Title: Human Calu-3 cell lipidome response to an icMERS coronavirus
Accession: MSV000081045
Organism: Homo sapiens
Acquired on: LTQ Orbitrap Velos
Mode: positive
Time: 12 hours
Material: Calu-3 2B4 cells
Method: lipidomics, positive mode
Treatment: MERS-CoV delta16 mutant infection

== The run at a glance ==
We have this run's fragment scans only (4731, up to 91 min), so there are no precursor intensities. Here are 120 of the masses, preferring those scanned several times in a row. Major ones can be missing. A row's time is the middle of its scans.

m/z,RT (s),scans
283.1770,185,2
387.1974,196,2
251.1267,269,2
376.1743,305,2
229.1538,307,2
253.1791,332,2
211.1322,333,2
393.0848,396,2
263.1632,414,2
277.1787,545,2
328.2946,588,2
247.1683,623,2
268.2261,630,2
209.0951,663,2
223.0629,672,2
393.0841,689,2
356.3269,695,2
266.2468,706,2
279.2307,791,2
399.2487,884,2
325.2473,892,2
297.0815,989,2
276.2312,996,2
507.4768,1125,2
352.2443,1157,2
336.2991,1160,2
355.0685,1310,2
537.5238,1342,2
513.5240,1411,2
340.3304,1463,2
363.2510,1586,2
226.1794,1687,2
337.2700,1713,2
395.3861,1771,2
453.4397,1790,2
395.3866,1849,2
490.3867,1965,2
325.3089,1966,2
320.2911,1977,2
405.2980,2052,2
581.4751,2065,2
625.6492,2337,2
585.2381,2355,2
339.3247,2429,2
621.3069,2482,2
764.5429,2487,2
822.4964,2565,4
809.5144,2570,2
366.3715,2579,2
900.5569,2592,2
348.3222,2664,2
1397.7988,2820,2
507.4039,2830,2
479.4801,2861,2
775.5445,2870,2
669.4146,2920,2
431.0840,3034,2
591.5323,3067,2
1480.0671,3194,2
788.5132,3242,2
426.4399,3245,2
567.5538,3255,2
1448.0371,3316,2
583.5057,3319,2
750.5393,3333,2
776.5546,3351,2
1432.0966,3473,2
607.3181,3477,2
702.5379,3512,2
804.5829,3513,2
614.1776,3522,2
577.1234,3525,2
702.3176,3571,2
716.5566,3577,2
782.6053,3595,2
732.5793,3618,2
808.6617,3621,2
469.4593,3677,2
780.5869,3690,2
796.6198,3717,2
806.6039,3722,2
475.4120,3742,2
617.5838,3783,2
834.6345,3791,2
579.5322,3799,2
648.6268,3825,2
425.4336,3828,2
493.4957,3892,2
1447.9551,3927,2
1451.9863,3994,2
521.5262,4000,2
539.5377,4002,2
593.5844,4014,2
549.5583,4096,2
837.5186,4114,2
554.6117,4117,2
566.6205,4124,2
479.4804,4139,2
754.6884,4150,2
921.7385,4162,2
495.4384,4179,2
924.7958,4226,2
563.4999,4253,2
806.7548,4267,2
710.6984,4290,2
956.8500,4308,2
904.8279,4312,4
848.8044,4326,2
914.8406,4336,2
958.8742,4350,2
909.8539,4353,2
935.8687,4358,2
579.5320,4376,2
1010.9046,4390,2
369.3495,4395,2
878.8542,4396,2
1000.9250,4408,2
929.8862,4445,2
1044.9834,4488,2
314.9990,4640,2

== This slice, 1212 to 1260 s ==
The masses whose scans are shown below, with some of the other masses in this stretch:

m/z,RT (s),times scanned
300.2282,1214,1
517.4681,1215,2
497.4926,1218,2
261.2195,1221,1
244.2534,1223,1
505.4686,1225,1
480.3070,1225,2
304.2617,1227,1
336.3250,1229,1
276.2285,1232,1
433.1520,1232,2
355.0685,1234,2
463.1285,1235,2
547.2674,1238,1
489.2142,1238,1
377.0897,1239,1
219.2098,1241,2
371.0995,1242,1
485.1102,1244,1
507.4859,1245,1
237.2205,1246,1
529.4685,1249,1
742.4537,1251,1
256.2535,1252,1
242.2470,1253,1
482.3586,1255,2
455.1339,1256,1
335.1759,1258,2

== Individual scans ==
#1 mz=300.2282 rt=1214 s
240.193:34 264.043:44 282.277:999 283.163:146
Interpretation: Best ion formula, uncertain: C18H31NNaO+. This ion alone may not settle the call. Some main peaks are unassigned, so the spectrum may be mixed.

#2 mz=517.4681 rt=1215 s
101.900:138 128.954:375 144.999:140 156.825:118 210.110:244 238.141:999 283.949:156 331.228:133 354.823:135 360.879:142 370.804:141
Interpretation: Best ion formula, uncertain: C31H62N2NaO2+. This ion alone may not settle the call.

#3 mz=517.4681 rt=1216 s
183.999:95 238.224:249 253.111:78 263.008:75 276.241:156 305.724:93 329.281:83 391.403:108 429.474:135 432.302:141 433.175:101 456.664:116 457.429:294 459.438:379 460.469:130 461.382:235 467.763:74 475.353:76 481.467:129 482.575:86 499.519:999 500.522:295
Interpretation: Best ion formula, uncertain: C31H62N2NaO2+. This ion alone may not settle the call.

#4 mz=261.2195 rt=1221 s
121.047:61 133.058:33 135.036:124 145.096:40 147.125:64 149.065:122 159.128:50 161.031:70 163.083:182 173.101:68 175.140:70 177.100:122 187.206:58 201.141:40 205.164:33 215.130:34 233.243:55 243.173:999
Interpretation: Best ion formula, uncertain: C18H29O+. This scan alone may not settle the call. Some main peaks are unassigned, so the spectrum may be mixed.

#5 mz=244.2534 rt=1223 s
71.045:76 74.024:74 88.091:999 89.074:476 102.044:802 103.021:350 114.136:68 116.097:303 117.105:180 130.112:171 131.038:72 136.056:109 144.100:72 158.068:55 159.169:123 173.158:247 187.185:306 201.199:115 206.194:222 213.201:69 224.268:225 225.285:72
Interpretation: Formula: undetermined. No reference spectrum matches.

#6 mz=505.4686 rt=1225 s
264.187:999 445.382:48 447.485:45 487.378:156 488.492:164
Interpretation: Best ion formula, uncertain: C30H62N2NaO2+. This ion alone may not settle the call.

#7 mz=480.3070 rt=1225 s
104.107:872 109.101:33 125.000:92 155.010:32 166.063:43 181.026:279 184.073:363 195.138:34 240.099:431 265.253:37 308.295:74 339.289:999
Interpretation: Ion formula C23H47NO7P+; adduct and structure open. Estimated probability 1.00. Class: Glycerophospholipids.
Peaks:
104.107: C5H14NO+
125.000: C2H6O4P+
166.063: C5H13NO3P+
181.026: C5H10O5P+
184.073: C5H15NO4P+
240.099: C8H19NO5P+
308.295: C20H38NO+
339.289: C21H39O3+

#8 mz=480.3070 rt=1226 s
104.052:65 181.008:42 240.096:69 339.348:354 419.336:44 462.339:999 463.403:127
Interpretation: Best ion formula, uncertain: C23H47NO7P+. This scan alone may not settle the call. Some main peaks are unassigned, so the spectrum may be mixed.

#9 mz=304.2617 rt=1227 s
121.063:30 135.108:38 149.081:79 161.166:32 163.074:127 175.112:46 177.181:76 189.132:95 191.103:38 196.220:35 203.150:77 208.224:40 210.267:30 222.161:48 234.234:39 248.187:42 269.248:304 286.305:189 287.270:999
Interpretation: Best ion formula, uncertain: C20H34NO+. Some main peaks are unassigned, so the spectrum may be mixed.

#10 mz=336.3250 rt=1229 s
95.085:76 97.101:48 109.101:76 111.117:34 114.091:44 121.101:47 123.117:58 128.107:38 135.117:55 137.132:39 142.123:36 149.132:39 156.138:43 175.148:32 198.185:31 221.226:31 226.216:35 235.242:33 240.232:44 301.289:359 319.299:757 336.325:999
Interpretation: Ion formula C22H42NO+; adduct and structure open. Estimated probability 0.98.
Peaks:
95.085: C7H11+
97.101: C7H13+
109.101: C8H13+
111.117: C8H15+
114.091: C6H12NO+
121.101: C9H13+
123.117: C9H15+
128.107: C7H14NO+
135.117: C10H15+
137.132: C10H17+
142.123: C8H16NO+
149.132: C11H17+
156.138: C9H18NO+
175.148: C13H19+
198.185: C12H24NO+
221.226: C16H29+
226.216: C14H28NO+
235.242: C17H31+
240.232: C15H30NO+
301.289: C22H37+
319.299: C22H39O+
336.325: precursor

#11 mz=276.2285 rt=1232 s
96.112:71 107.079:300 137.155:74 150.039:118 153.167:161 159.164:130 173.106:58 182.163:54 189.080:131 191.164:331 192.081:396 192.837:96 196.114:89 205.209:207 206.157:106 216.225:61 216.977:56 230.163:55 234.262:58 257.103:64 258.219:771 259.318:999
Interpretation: Ion formula C16H31NNaO+; adduct and structure open. This ion alone may not settle the call. Some main peaks are unassigned, so the spectrum may be mixed.

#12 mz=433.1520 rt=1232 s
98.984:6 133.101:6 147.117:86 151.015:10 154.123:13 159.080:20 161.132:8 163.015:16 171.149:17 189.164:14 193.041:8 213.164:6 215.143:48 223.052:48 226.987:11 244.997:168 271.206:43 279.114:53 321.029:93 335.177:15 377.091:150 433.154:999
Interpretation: Precursor loses C4H8 to 377.091. By mass alone: 171.149 C9H19N2O+, 154.123 C9H16NO+, 147.117 C11H15+. Tentative formulas, best first: C24H27NaO4P+ 0.13. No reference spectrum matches.

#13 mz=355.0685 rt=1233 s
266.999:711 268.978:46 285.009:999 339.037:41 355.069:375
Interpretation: Reads as siloxane background ion. Estimated probability 0.95.

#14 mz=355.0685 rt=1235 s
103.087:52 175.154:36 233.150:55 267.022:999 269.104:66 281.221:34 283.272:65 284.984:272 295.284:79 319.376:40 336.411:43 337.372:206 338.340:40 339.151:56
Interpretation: Reads as siloxane background ion. This scan alone may not settle the call. Estimated probability 0.93.

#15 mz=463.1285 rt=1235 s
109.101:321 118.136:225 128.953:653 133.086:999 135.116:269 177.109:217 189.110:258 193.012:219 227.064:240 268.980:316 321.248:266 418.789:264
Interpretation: By mass alone: 133.086 C6H13O3+, 109.101 C8H13+. Commonly read as 133.086 (polyethylene glycol unit), though other structures fit. Formula: undetermined. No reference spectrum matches.

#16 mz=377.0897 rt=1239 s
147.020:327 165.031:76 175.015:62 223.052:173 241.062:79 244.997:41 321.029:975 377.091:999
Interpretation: Reads as metal adduct ion. Estimated probability 0.66.

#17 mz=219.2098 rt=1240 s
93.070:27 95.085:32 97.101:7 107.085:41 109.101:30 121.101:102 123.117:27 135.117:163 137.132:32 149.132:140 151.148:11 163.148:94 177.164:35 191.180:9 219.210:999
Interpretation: Ion formula C16H27+; adduct and structure open. Estimated probability 1.00.
Peaks:
93.070: C7H9+
95.085: C7H11+
97.101: C7H13+
107.085: C8H11+
109.101: C8H13+
121.101: C9H13+
123.117: C9H15+
135.117: C10H15+
137.132: C10H17+
149.132: C11H17+
151.148: C11H19+
163.148: C12H19+
177.164: C13H21+
191.180: C14H23+
219.210: precursor

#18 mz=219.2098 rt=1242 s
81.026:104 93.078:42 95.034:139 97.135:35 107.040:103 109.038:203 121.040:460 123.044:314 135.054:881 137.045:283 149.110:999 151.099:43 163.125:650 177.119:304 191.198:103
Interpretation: Ion formula C16H27+; adduct and structure open. This scan alone may not settle the call. Some main peaks are unassigned, so the spectrum may be mixed.

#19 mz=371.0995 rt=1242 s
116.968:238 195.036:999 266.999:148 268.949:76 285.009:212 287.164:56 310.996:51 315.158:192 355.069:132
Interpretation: Reads as siloxane background ion. Estimated probability 0.95.

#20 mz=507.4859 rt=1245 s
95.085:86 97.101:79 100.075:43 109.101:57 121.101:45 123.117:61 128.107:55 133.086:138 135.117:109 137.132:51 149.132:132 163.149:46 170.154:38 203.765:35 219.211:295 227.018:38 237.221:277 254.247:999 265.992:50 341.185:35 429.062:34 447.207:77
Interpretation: Ion formula C32H63N2O2+; adduct and structure open. Estimated probability 0.91.
Peaks:
95.085: C7H11+
97.101: C7H13+
100.075: C5H10NO+
109.101: C8H13+
121.101: C9H13+
123.117: C9H15+
128.107: C7H14NO+
135.117: C10H15+
137.132: C10H17+
149.132: C11H17+
219.211: C16H27+
237.221: C16H29O+
254.247: C16H32NO+

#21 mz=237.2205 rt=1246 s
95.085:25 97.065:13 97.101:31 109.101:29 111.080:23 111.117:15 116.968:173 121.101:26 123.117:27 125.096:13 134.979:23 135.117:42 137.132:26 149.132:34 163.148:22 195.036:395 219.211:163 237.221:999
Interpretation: Ion formula C16H29O+; adduct and structure open.

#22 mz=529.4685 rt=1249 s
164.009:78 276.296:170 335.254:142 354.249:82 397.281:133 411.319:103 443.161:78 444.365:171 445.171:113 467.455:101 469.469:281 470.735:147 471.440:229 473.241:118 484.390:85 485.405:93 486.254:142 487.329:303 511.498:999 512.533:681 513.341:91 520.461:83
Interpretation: Ion formula C32H62N2NaO2+; adduct and structure open. This ion alone may not settle the call.

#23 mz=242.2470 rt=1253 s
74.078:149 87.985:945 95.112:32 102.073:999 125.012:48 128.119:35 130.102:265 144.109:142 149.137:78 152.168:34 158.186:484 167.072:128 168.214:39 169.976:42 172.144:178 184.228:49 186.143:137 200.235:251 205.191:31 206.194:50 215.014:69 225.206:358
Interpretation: Best ion formula, uncertain: C15H32NO+. This scan alone may not settle the call. Some main peaks are unassigned, so the spectrum may be mixed.

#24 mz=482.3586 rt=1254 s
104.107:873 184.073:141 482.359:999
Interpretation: Probably LPC O-16:0, C24H52NO6P, as [M+H]+. Estimated probability 0.84.
Peaks:
104.107: C5H14NO+
184.073: C5H15NO4P+
482.359: precursor

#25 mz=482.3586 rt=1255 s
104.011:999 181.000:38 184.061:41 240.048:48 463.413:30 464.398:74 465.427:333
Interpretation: Ion formula C24H53NO6P+; adduct and structure open. This scan alone may not settle the call.

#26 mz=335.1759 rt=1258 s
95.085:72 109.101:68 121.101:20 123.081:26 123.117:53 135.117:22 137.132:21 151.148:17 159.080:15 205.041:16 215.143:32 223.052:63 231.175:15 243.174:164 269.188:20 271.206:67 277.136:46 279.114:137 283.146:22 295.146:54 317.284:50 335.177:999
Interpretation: Precursor loses C4H8 to 279.114. By mass alone: 151.148 C11H19+, 137.132 C10H17+, 135.117 C10H15+, 123.117 C9H15+, 123.081 C8H11O+, 121.101 C9H13+, 109.101 C8H13+, 95.085 C7H11+. Tentative formulas, best first: C20H28ClO2+ 0.25. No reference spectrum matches.

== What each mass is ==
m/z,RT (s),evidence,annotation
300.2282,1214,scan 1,tentatively C18H31NNaO+ (the spectrum may be mixed)
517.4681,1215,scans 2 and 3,tentatively C31H62N2NaO2+
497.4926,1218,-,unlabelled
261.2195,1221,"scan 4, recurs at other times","tentatively C18H29O+ (the spectrum may be mixed) (perhaps background, or a peak's tail)"
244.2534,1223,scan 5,unlabelled
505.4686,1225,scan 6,tentatively C30H62N2NaO2+
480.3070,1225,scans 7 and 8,C23H47NO7P+
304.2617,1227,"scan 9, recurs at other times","tentatively C20H34NO+ (the spectrum may be mixed) (perhaps background, or a peak's tail)"
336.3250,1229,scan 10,C22H42NO+
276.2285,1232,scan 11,probably C16H31NNaO+ (the spectrum may be mixed)
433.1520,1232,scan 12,unlabelled
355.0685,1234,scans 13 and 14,probably a siloxane background ion
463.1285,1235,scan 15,unlabelled
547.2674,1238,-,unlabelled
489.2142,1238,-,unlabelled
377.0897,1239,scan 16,probably a metal adduct ion
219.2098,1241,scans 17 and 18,C16H27+
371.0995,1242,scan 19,probably a siloxane background ion
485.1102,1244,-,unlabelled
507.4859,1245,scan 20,C32H63N2O2+
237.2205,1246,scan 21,probably C16H29O+
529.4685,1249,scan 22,probably C32H62N2NaO2+
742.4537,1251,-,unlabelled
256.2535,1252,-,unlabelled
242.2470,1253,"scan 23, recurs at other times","tentatively C15H32NO+ (the spectrum may be mixed) (perhaps background, or a peak's tail)"
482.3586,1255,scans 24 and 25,"likely LPC O-16:0, C24H52NO6P [M+H]+"
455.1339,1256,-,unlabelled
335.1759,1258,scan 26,unlabelled